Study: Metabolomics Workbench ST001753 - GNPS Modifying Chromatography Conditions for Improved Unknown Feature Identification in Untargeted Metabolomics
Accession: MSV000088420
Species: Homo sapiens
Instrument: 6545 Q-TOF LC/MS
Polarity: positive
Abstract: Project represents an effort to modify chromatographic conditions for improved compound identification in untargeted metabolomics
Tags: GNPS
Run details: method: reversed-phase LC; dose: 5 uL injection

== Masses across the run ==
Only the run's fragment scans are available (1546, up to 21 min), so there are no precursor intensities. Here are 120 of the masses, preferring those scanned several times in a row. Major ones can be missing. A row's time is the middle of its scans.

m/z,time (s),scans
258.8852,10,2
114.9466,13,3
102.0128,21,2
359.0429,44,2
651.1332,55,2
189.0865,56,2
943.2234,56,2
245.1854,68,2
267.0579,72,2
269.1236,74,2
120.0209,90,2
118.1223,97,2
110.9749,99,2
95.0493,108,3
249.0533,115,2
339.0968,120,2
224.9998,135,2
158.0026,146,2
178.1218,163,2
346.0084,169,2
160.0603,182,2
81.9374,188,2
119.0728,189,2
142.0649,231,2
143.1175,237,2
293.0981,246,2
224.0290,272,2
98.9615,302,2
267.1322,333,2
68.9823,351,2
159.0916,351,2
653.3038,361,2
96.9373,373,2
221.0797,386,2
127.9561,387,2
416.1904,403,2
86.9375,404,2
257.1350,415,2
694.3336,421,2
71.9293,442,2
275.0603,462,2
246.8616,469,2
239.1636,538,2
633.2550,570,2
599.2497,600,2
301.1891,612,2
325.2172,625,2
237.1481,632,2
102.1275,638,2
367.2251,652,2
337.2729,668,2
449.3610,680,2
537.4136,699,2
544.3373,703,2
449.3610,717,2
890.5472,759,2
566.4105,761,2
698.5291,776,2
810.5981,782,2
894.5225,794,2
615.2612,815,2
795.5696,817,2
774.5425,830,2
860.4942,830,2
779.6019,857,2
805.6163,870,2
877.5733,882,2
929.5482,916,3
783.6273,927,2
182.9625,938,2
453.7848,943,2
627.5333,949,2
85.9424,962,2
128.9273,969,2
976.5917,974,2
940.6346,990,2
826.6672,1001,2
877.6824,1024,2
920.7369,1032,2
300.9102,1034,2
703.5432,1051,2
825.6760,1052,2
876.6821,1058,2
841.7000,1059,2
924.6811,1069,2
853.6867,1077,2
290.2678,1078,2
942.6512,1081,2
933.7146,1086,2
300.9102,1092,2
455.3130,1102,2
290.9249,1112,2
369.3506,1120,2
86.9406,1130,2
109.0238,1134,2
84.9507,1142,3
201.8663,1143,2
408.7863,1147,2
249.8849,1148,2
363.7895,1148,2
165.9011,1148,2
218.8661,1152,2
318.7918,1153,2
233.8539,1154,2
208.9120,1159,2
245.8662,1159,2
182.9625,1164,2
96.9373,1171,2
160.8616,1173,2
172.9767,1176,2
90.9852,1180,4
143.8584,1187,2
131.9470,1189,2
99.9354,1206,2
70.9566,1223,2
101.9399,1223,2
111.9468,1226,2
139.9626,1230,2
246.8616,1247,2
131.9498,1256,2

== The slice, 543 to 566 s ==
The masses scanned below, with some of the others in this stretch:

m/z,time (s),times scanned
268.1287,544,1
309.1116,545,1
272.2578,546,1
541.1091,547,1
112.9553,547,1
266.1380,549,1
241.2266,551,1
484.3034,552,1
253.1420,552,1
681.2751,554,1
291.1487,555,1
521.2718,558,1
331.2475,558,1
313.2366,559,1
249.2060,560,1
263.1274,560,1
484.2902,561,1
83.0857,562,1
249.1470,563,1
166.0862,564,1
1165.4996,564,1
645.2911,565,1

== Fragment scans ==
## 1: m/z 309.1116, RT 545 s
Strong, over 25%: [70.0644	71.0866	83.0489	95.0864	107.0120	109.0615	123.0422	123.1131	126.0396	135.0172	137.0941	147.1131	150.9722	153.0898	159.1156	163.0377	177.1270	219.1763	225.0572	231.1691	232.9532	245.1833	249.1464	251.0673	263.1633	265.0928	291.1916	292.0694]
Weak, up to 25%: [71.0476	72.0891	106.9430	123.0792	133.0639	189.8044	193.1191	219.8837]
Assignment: Small ions: 70.0644 C4H8N+. Often a marker: 70.0644 (proline immonium); isomers are possible.

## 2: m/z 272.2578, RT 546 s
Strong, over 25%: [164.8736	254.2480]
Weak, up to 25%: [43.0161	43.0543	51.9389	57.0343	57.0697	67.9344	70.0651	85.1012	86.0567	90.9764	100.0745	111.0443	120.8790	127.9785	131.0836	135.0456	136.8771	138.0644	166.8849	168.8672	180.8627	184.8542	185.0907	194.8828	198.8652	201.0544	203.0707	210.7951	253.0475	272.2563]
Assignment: Ion formula C16H34NO2+; adduct and structure open.

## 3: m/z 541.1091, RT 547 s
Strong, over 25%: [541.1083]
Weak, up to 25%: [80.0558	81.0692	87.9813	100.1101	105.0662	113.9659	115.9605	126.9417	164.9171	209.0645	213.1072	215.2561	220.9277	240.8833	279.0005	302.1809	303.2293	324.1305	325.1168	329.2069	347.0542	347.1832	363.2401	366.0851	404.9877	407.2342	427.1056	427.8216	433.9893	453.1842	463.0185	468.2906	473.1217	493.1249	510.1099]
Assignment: Small ions: 81.0692 C6H9+.

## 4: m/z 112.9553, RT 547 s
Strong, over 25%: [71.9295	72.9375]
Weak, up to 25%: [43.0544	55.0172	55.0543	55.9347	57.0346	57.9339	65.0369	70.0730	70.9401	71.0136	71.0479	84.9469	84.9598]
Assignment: Likely inorganic or metal-containing ion.

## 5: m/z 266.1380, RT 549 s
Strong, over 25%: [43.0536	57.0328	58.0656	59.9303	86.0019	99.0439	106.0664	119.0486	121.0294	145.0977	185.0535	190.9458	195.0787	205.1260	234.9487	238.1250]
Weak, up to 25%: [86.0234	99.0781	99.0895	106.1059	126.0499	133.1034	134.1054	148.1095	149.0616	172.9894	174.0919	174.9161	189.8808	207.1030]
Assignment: Tentative composition C14H20NO4+. The call may need more than this one scan.

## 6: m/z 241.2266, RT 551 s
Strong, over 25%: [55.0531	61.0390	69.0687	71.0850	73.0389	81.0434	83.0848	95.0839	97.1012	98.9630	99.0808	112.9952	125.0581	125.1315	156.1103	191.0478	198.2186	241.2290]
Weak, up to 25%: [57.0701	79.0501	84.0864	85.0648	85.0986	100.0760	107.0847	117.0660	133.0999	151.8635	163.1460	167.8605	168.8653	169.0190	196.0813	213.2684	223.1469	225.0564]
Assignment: Precursor loses HNCO to 198.2186. Small ions: 125.1315 C9H17+, 100.0760 C5H10NO+, 99.0808 C6H11O+, 97.1012 C7H13+, 83.0848 C6H11+, 73.0389 C2H5N2O+, 71.0850 C5H11+, 69.0687 C5H9+, 57.0701 C4H9+, 55.0531 C4H7+. Tentative formulas, best first: C14H29N2O+, score 0.32.

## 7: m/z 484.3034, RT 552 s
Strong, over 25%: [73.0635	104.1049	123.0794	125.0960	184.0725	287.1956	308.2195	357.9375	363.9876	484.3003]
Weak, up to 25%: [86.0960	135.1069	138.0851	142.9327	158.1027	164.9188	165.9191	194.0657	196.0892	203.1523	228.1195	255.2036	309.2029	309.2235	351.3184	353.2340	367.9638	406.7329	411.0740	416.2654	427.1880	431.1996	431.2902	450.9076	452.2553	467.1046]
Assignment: Small ions: 125.0960 C8H13O+, 86.0960 C5H12N+.

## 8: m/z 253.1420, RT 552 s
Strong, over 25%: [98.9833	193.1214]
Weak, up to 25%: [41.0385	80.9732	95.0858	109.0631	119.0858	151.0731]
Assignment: Tentative composition C14H21O4+. The call may need more than this one scan. Much of the strong signal is not assigned to this ion.

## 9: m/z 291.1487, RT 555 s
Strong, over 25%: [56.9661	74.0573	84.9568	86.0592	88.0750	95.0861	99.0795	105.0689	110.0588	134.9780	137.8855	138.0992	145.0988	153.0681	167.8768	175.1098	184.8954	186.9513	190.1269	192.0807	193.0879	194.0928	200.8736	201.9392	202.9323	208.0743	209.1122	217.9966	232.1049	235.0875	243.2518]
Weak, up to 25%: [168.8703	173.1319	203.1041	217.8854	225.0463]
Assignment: Small ions: 173.1319 C13H17+, 105.0689 C8H9+, 95.0861 C7H11+, 88.0750 C4H10NO+, 86.0592 C4H8NO+.

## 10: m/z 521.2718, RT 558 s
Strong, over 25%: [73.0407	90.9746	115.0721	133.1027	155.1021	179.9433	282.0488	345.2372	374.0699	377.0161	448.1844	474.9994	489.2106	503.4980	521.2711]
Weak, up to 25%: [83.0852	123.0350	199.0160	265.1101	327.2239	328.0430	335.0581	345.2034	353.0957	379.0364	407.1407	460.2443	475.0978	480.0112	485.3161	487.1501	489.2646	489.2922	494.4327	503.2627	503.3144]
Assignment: Tentative composition C26H42NaO9+. Much of the strong signal is not assigned to this ion.

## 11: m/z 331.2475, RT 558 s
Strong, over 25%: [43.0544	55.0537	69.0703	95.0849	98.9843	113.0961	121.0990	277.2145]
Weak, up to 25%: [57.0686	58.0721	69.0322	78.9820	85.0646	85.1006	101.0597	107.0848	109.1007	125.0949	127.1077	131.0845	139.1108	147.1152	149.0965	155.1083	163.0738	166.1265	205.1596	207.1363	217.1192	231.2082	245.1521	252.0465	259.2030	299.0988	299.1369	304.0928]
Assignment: Tentative composition C18H35O5+. Another ion of the same compound would help confirm this.
Peaks:
- 43.0544 C3H7+
- 55.0537 C4H7+
- 57.0686 C4H9+
- 69.0322 C4H5O+
- 69.0703 C5H9+
- 85.0646 C5H9O+
- 85.1006 C6H13+
- 95.0849 C7H11+
- 101.0597 C5H9O2+
- 107.0848 C8H11+
- 109.1007 C8H13+
- 113.0961 C7H13O+
- 125.0949 C8H13O+
- 131.0845 C10H11+
- 139.1108 C9H15O+ (loss of C9H20O4)
- 147.1152 C11H15+
- 163.0738 C10H11O2+
- 231.2082 C17H27+
- 259.2030 C18H27O+
- 277.2145 C18H29O2+ (loss of 3 H2O)

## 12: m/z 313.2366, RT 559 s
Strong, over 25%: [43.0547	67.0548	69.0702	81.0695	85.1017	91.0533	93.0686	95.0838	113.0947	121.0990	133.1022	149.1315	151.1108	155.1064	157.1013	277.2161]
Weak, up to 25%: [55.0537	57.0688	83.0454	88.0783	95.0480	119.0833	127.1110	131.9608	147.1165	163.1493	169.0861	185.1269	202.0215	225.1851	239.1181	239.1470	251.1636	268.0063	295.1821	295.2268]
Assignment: C18H33O4+; most likely C18H32O4 as [M+H]+. No structure assigned.
Peaks:
- 43.0547 C3H7+
- 55.0537 C4H7+
- 57.0688 C4H9+
- 67.0548 C5H7+
- 69.0702 C5H9+
- 81.0695 C6H9+
- 85.1017 C6H13+
- 91.0533 C7H7+
- 93.0686 C7H9+
- 95.0480 C6H7O+
- 95.0838 C7H11+
- 113.0947 C7H13O+
- 127.1110 C8H15O+ (loss of C10H18O3)
- 147.1165 C11H15+
- 149.1315 C11H17+ (loss of C7H16O4)
- 151.1108 C10H15O+ (loss of C8H18O3)
- 155.1064 C9H15O2+ (loss of C9H18O2)
- 157.1013 C12H13+
- 169.0861 C9H13O3+ (loss of C9H20O)
- 225.1851 C14H25O2+ (loss of C4H8O2)
- 251.1636 C15H23O3+
- 277.2161 C18H29O2+ (loss of 2 H2O)
- 295.2268 C18H31O3+ (loss of H2O)

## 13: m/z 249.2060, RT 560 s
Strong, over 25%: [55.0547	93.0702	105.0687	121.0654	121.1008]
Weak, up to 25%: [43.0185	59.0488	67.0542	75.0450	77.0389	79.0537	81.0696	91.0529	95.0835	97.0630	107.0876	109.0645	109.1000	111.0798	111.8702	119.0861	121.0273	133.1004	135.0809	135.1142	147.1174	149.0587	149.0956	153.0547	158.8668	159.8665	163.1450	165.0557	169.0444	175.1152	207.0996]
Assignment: Small ions: 59.0488 C3H7O+, 43.0185 C2H3O+.

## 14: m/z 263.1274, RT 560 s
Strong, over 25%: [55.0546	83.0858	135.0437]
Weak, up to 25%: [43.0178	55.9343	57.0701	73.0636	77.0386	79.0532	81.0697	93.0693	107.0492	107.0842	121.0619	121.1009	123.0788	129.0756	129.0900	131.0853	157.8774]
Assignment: Ion formula C15H19O4+; adduct and structure open.
Peaks:
- 43.0178 C2H3O+
- 55.0546 C4H7+
- 57.0701 C4H9+
- 73.0636 C4H9O+ (loss of C11H10O3)
- 77.0386 C6H5+ (loss of C9H14O4)
- 79.0532 C6H7+ (loss of C9H12O4)
- 81.0697 C6H9+ (loss of C9H10O4)
- 83.0858 C6H11+ (loss of C9H8O4)
- 93.0693 C7H9+ (loss of C8H10O4)
- 107.0492 C7H7O+ (loss of C8H12O3)
- 107.0842 C8H11+ (loss of C7H8O4)
- 121.1009 C9H13+ (loss of C6H6O4)
- 123.0788 C8H11O+ (loss of C7H8O3)
- 129.0900 C7H13O2+ (loss of C8H6O2)
- 131.0853 C10H11+ (loss of C5H8O4)
- 135.0437 C8H7O2+ (loss of C7H12O2)

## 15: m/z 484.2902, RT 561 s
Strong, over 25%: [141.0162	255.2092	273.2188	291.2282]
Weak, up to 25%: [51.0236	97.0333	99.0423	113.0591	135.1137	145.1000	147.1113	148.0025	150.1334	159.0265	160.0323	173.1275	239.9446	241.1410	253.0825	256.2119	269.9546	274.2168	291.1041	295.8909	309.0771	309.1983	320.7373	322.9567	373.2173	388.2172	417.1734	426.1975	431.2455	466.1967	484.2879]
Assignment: C25H42NO8+; most likely C25H38O8 as [M+NH4]+. No structure assigned. Class: Steroids and steroid derivatives.
Peaks:
- 51.0236 C4H3+
- 99.0423 C5H7O2+
- 113.0591 C6H9O2+
- 145.1000 C11H13+
- 241.1410 C13H21O4+
- 253.0825 C16H13O3+
- 255.2092 C19H27+
- 273.2188 C19H29O+
- 274.2168 C18H28NO+
- 291.1041 C12H19O8+ (loss of C13H23N)
- 291.2282 C19H31O2+ (loss of C6H11NO6)
- 373.2173 C19H33O7+ (loss of C6H9NO)
- 484.2879 C25H42NO8+ (precursor)
Chance of each structure for C25H38O8 [M+NH4]+:
- Androsterone glucuronide, CC12CCC3C(CCC4CC(OC5OC(C(=O)O)C(O)C(O)C5O)CCC43C)C1CCC2=O 0.10
- 5alpha-dihydrotestosterone 17-O-(beta-glucuronate), CC12CCC(=O)CC1CCC1C2CCC2(C)C(OC3OC(C(=O)O)C(O)C(O)C3O)CCC12 0.05
- something else 0.85

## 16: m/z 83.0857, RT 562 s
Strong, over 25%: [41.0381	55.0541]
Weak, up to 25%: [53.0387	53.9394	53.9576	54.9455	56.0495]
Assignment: Ion formula C6H11+; adduct and structure open.
Peaks:
- 41.0381 C3H5+ (loss of C3H6)
- 53.0387 C4H5+ (loss of C2H6)
- 55.0541 C4H7+ (loss of C2H4)

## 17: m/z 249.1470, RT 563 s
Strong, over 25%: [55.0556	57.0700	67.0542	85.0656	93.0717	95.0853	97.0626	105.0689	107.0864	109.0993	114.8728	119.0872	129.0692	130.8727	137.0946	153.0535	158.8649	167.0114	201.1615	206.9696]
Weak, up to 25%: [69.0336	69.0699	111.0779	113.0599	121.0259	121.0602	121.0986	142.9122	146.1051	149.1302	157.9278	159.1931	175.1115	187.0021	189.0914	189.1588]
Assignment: Small ions: 129.0692 C10H9+, 113.0599 C6H9O2+, 105.0689 C8H9+, 95.0853 C7H11+, 69.0699 C5H9+, 69.0336 C4H5O+, 67.0542 C5H7+, 57.0700 C4H9+.

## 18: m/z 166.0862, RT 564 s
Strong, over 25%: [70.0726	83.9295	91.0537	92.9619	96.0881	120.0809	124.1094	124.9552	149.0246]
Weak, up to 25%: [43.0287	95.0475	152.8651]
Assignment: C9H12NO2+; most likely C9H11NO2 as [M+H]+. No structure assigned. Much of the strong signal is not assigned to this ion.

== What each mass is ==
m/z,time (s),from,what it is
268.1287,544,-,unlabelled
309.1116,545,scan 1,unlabelled
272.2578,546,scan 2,probably C16H34NO2+
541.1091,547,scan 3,unlabelled
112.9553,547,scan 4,probably an inorganic or metal-containing ion
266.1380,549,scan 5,tentatively C14H20NO4+
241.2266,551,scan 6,unlabelled
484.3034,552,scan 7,unlabelled
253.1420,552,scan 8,tentatively C14H21O4+ (the spectrum may be mixed)
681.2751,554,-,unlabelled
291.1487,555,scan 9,unlabelled
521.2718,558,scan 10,tentatively C26H42NaO9+ (the spectrum may be mixed)
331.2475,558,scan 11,tentatively C18H35O5+
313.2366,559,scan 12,probably C18H32O4 [M+H]+
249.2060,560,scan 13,unlabelled
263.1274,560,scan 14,C15H19O4+
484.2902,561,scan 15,probably C25H38O8 [M+NH4]+
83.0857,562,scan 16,C6H11+
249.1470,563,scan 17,unlabelled
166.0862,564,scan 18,probably C9H11NO2 [M+H]+ (the spectrum may be mixed)
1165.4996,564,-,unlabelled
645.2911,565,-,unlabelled